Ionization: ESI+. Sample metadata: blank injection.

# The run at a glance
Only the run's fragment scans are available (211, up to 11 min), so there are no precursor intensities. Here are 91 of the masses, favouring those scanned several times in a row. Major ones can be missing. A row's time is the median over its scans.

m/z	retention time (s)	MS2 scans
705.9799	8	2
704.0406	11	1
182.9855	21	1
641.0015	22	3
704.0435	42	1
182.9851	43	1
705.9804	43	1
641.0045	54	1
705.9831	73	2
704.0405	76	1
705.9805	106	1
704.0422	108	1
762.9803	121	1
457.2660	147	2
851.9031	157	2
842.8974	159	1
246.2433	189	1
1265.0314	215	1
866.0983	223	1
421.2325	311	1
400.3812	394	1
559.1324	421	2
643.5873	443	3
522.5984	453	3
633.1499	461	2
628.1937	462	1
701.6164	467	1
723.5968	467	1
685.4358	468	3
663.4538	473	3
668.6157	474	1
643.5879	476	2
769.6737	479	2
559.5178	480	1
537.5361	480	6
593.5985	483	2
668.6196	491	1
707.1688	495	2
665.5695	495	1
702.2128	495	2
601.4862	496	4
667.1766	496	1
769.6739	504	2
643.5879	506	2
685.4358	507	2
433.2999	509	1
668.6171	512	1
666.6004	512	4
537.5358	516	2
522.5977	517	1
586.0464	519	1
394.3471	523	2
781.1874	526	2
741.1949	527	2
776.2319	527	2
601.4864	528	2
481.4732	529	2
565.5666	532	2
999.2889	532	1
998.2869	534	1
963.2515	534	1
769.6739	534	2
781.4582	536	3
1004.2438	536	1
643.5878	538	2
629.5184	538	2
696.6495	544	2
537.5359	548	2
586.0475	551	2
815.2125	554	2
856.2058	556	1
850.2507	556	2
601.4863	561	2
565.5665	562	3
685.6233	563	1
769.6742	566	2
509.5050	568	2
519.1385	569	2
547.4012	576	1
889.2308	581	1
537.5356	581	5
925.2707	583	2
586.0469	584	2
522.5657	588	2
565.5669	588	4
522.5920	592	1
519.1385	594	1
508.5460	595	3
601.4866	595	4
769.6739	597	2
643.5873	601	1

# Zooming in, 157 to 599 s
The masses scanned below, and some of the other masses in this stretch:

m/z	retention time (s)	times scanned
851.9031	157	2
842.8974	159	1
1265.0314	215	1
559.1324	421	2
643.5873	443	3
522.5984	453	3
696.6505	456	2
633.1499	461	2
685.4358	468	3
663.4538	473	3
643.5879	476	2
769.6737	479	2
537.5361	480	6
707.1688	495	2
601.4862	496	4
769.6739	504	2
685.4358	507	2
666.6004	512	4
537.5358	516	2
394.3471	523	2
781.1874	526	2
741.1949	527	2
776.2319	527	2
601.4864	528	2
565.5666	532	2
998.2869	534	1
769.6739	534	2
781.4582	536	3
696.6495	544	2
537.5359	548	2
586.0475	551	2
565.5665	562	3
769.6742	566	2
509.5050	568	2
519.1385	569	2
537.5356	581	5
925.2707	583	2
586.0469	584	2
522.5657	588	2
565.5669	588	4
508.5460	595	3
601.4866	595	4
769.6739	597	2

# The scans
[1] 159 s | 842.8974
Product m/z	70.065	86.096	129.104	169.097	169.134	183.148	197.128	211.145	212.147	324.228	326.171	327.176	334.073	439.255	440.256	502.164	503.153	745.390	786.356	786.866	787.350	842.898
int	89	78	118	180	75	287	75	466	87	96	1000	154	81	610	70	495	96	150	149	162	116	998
Low-mass fragments fit 169.134 C9H17N2O+, 86.096 C5H12N+, 70.065 C4H8N+.

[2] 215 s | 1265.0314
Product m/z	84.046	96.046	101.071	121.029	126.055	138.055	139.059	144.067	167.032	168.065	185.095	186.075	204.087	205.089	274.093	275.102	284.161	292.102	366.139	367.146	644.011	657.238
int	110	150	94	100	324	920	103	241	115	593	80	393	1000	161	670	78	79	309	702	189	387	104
Low-mass fragments fit 126.055 C6H8NO2+, 101.071 C4H9N2O+.

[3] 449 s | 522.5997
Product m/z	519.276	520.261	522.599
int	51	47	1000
Ion formula probably C36H76N+. A better scan would help confirm this.

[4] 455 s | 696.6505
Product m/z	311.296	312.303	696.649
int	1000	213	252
Ion formula probably C43H86NO5+.
Ranked candidates for C43H86NO5 [M]+:
2-hydroxyethyl-methyl-bis(2-octadecanoyloxyethyl)azanium, CCCCCCCCCCCCCCCCCC(=O)OCC[N+](C)(CCO)CCOC(=O)CCCCCCCCCCCCCCCCC (0.48)
something else (0.52)
Assigned peaks:
696.649 C43H86NO5+ precursor
311.296 C20H39O2+

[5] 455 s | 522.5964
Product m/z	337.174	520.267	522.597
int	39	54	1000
Ion formula probably C36H76N+. A better scan would help confirm this.

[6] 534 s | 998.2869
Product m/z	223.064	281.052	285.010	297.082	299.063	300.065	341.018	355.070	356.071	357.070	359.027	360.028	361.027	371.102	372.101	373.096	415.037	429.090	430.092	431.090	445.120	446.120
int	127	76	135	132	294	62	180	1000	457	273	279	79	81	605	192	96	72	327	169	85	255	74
Likely siloxane background ion.

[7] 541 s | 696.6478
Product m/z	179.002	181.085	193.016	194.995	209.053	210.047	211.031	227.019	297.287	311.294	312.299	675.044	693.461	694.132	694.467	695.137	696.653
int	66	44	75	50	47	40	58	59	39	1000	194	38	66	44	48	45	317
Ion formula probably C43H86NO5+. A better scan would help confirm this.
Assigned peaks:
696.653 C43H86NO5+ precursor
311.294 C20H39O2+

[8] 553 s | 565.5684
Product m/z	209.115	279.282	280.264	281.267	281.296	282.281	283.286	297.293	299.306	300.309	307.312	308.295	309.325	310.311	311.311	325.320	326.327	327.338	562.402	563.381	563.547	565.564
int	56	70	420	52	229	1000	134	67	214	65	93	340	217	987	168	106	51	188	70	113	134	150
Ion formula probably C36H73N2O2+.
Ranked candidates for C36H72N2O2 [M+H]+:
N-[2-(hexadecanoylamino)ethyl]octadecanamide, CCCCCCCCCCCCCCCCCC(=O)NCCNC(=O)CCCCCCCCCCCCCCC (0.34)
something else (0.66)
Assigned peaks:
565.564 C36H73N2O2+ precursor
327.338 C20H43N2O+
310.311 C20H40NO+
308.295 C20H38NO+
307.312 C20H39N2+
299.306 C18H39N2O+
281.296 C18H37N2+
280.264 C18H34NO+

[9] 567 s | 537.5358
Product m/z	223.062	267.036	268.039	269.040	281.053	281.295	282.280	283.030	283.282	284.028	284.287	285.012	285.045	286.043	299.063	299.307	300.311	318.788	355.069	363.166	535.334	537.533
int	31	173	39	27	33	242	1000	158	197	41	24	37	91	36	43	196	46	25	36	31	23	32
Ion C34H69N2O2+, likely [M+H]+ of C34H68N2O2; structure open. A better scan would help confirm this.
Ranked candidates for C34H68N2O2 [M+H]+:
N-[2-(hexadecanoylamino)ethyl]hexadecanamide, CCCCCCCCCCCCCCCC(=O)NCCNC(=O)CCCCCCCCCCCCCCC (0.25)
2-hexyl-N-[2-(2-hexyldecanoylamino)ethyl]decanamide, CCCCCCCCC(CCCCCC)C(=O)NCCNC(=O)C(CCCCCC)CCCCCCCC (0.04)
18-(hexadecanoylamino)octadecanamide, CCCCCCCCCCCCCCCC(=O)NCCCCCCCCCCCCCCCCCC(N)=O (0.03)
2-[2-(hexadecanoylamino)ethyl]hexadecanamide, CCCCCCCCCCCCCCCC(=O)NCCC(CCCCCCCCCCCCCC)C(N)=O (0.03)
something else (0.65)
Assigned peaks:
537.533 C34H69N2O2+ precursor
299.307 C18H39N2O+
282.280 C18H36NO+
281.295 C18H37N2+

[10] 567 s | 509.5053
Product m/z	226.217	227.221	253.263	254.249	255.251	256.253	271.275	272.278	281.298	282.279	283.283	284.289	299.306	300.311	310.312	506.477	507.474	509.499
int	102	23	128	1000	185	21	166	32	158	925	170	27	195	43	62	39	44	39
Tentatively N-[2-(tetradecanoylamino)ethyl]hexadecanamide, CCCCCCCCCCCCCCCC(=O)NCCNC(=O)CCCCCCCCCCCCC or a related isomer (C32H64N2O2, [M+H]+). Class: Fatty Acyls.
Assigned peaks:
310.312 C20H40NO+
299.306 C18H39N2O+
282.279 C18H36NO+
271.275 C16H35N2O+
254.249 C16H32NO+
253.263 C16H33N2+
226.217 C14H28NO+

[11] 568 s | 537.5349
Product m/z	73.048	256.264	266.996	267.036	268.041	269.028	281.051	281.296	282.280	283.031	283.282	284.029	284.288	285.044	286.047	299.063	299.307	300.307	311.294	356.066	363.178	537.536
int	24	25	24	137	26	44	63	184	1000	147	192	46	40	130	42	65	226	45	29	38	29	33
Ion C34H69N2O2+, likely [M+H]+ of C34H68N2O2; structure open. A better scan would help confirm this.
Ranked candidates for C34H68N2O2 [M+H]+:
N-[2-(hexadecanoylamino)ethyl]hexadecanamide, CCCCCCCCCCCCCCCC(=O)NCCNC(=O)CCCCCCCCCCCCCCC (0.19)
2-hexyl-N-[2-(2-hexyldecanoylamino)ethyl]decanamide, CCCCCCCCC(CCCCCC)C(=O)NCCNC(=O)C(CCCCCC)CCCCCCCC (0.04)
something else (0.77)
Assigned peaks:
537.536 C34H69N2O2+ precursor
299.307 C18H39N2O+
282.280 C18H36NO+
281.296 C18H37N2+

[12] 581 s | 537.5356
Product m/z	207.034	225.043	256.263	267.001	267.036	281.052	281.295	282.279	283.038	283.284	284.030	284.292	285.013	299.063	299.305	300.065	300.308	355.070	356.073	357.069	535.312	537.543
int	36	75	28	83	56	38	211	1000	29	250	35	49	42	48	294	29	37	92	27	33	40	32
Tentatively N-(1-amino-3-hydroxyoctadec-4-en-2-yl)hexadecanamide, CCCCCCCCCCCCCC=CC(O)C(CN)NC(=O)CCCCCCCCCCCCCCC or a related isomer (C34H68N2O2, [M+H]+). A better scan would help confirm this.
Assigned peaks:
299.305 C18H39N2O+
282.279 C18H36NO+
281.295 C18H37N2+

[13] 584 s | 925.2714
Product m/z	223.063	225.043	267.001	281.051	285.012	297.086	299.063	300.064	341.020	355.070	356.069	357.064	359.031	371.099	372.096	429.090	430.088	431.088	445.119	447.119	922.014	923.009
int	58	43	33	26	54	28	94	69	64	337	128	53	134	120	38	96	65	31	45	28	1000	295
Likely siloxane background ion. A better scan would help confirm this.

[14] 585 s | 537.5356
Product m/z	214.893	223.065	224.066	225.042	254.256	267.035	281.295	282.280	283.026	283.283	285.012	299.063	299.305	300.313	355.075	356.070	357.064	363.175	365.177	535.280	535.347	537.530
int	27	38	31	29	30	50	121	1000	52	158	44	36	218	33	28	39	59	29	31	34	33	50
Ion formula probably C34H69N2O2+. A better scan would help confirm this.
Ranked candidates for C34H68N2O2 [M+H]+:
N-[2-(hexadecanoylamino)ethyl]hexadecanamide, CCCCCCCCCCCCCCCC(=O)NCCNC(=O)CCCCCCCCCCCCCCC (0.32)
2-hexyl-N-[2-(2-hexyldecanoylamino)ethyl]decanamide, CCCCCCCCC(CCCCCC)C(=O)NCCNC(=O)C(CCCCCC)CCCCCCCC (0.04)
something else (0.64)
Assigned peaks:
537.530 C34H69N2O2+ precursor
299.305 C18H39N2O+
282.280 C18H36NO+
281.295 C18H37N2+

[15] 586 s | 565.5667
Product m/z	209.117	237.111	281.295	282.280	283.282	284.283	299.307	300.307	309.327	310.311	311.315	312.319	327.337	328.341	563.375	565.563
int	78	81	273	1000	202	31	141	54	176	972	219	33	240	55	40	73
[M+H]+ of C36H72N2O2; probably N-[2-(hexadecanoylamino)ethyl]octadecanamide, CCCCCCCCCCCCCCCCCC(=O)NCCNC(=O)CCCCCCCCCCCCCCC or a near isomer. Class: Fatty Acyls.
Assigned peaks:
565.563 C36H73N2O2+ precursor
327.337 C20H43N2O+
310.311 C20H40NO+
309.327 C20H41N2+
299.307 C18H39N2O+
282.280 C18H36NO+
281.295 C18H37N2+

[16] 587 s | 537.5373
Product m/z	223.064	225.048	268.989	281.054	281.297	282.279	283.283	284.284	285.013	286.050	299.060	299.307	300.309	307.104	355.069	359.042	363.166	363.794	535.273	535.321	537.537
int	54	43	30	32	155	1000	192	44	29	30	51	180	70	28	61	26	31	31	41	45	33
Ion formula probably C34H69N2O2+. A better scan would help confirm this.
Ranked candidates for C34H68N2O2 [M+H]+:
N-[2-(hexadecanoylamino)ethyl]hexadecanamide, CCCCCCCCCCCCCCCC(=O)NCCNC(=O)CCCCCCCCCCCCCCC (0.28)
2-hexyl-N-[2-(2-hexyldecanoylamino)ethyl]decanamide, CCCCCCCCC(CCCCCC)C(=O)NCCNC(=O)C(CCCCCC)CCCCCCCC (0.04)
something else (0.68)
Assigned peaks:
537.537 C34H69N2O2+ precursor
299.307 C18H39N2O+
282.279 C18H36NO+

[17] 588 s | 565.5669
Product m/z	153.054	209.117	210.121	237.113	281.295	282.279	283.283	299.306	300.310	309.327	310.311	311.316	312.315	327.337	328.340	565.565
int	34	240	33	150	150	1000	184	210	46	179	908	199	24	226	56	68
[M+H]+ of C36H72N2O2; probably N-[2-(hexadecanoylamino)ethyl]octadecanamide, CCCCCCCCCCCCCCCCCC(=O)NCCNC(=O)CCCCCCCCCCCCCCC or a near isomer. Class: Fatty Acyls.
Assigned peaks:
565.565 C36H73N2O2+ precursor
327.337 C20H43N2O+
310.311 C20H40NO+
309.327 C20H41N2+
299.306 C18H39N2O+
282.279 C18H36NO+
281.295 C18H37N2+

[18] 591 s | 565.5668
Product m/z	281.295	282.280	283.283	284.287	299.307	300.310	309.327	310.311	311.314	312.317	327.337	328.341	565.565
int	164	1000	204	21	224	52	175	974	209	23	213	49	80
[M+H]+ of C36H72N2O2; probably N-[2-(hexadecanoylamino)ethyl]octadecanamide, CCCCCCCCCCCCCCCCCC(=O)NCCNC(=O)CCCCCCCCCCCCCCC or a near isomer. Class: Fatty Acyls.
Assigned peaks:
565.565 C36H73N2O2+ precursor
327.337 C20H43N2O+
310.311 C20H40NO+
309.327 C20H41N2+
299.307 C18H39N2O+
282.280 C18H36NO+
281.295 C18H37N2+

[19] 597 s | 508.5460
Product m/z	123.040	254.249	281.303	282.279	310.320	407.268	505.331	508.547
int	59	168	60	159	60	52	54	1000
Ion formula probably C34H70NO+.

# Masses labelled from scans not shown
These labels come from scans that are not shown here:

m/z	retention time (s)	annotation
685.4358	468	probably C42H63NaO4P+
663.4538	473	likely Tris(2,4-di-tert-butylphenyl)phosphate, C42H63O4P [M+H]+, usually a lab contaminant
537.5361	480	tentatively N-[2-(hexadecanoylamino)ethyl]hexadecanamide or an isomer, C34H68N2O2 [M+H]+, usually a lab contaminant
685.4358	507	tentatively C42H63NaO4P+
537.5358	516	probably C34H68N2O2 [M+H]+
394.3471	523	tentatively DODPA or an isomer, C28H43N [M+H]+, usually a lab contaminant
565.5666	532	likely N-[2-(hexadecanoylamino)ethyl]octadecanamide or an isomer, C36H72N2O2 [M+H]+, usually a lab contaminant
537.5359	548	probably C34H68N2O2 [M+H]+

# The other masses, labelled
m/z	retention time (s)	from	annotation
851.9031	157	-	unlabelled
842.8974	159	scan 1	unlabelled
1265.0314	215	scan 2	unlabelled
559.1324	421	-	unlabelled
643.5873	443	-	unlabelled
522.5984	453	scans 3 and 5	tentatively C36H76N+
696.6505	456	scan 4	tentatively C43H86NO5+
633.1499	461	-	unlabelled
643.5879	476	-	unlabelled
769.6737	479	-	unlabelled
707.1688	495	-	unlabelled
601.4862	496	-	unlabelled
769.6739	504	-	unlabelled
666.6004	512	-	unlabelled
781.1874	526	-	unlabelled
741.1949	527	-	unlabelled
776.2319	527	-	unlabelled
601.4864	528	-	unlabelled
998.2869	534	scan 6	probably a siloxane background ion
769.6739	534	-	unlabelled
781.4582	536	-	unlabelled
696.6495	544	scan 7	tentatively C43H86NO5+
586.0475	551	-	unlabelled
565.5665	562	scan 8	tentatively C36H73N2O2+
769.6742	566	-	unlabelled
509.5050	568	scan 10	tentatively N-[2-(tetradecanoylamino)ethyl]hexadecanamide or an isomer, C32H64N2O2 [M+H]+, usually a lab contaminant
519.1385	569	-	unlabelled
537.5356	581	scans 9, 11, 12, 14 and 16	tentatively N-(1-amino-3-hydroxyoctadec-4-en-2-yl)hexadecanamide or an isomer, C34H68N2O2 [M+H]+
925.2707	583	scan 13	probably a siloxane background ion
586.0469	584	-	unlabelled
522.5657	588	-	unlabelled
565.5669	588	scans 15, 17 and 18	likely N-[2-(hexadecanoylamino)ethyl]octadecanamide or an isomer, C36H72N2O2 [M+H]+, usually a lab contaminant
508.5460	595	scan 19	tentatively C34H70NO+
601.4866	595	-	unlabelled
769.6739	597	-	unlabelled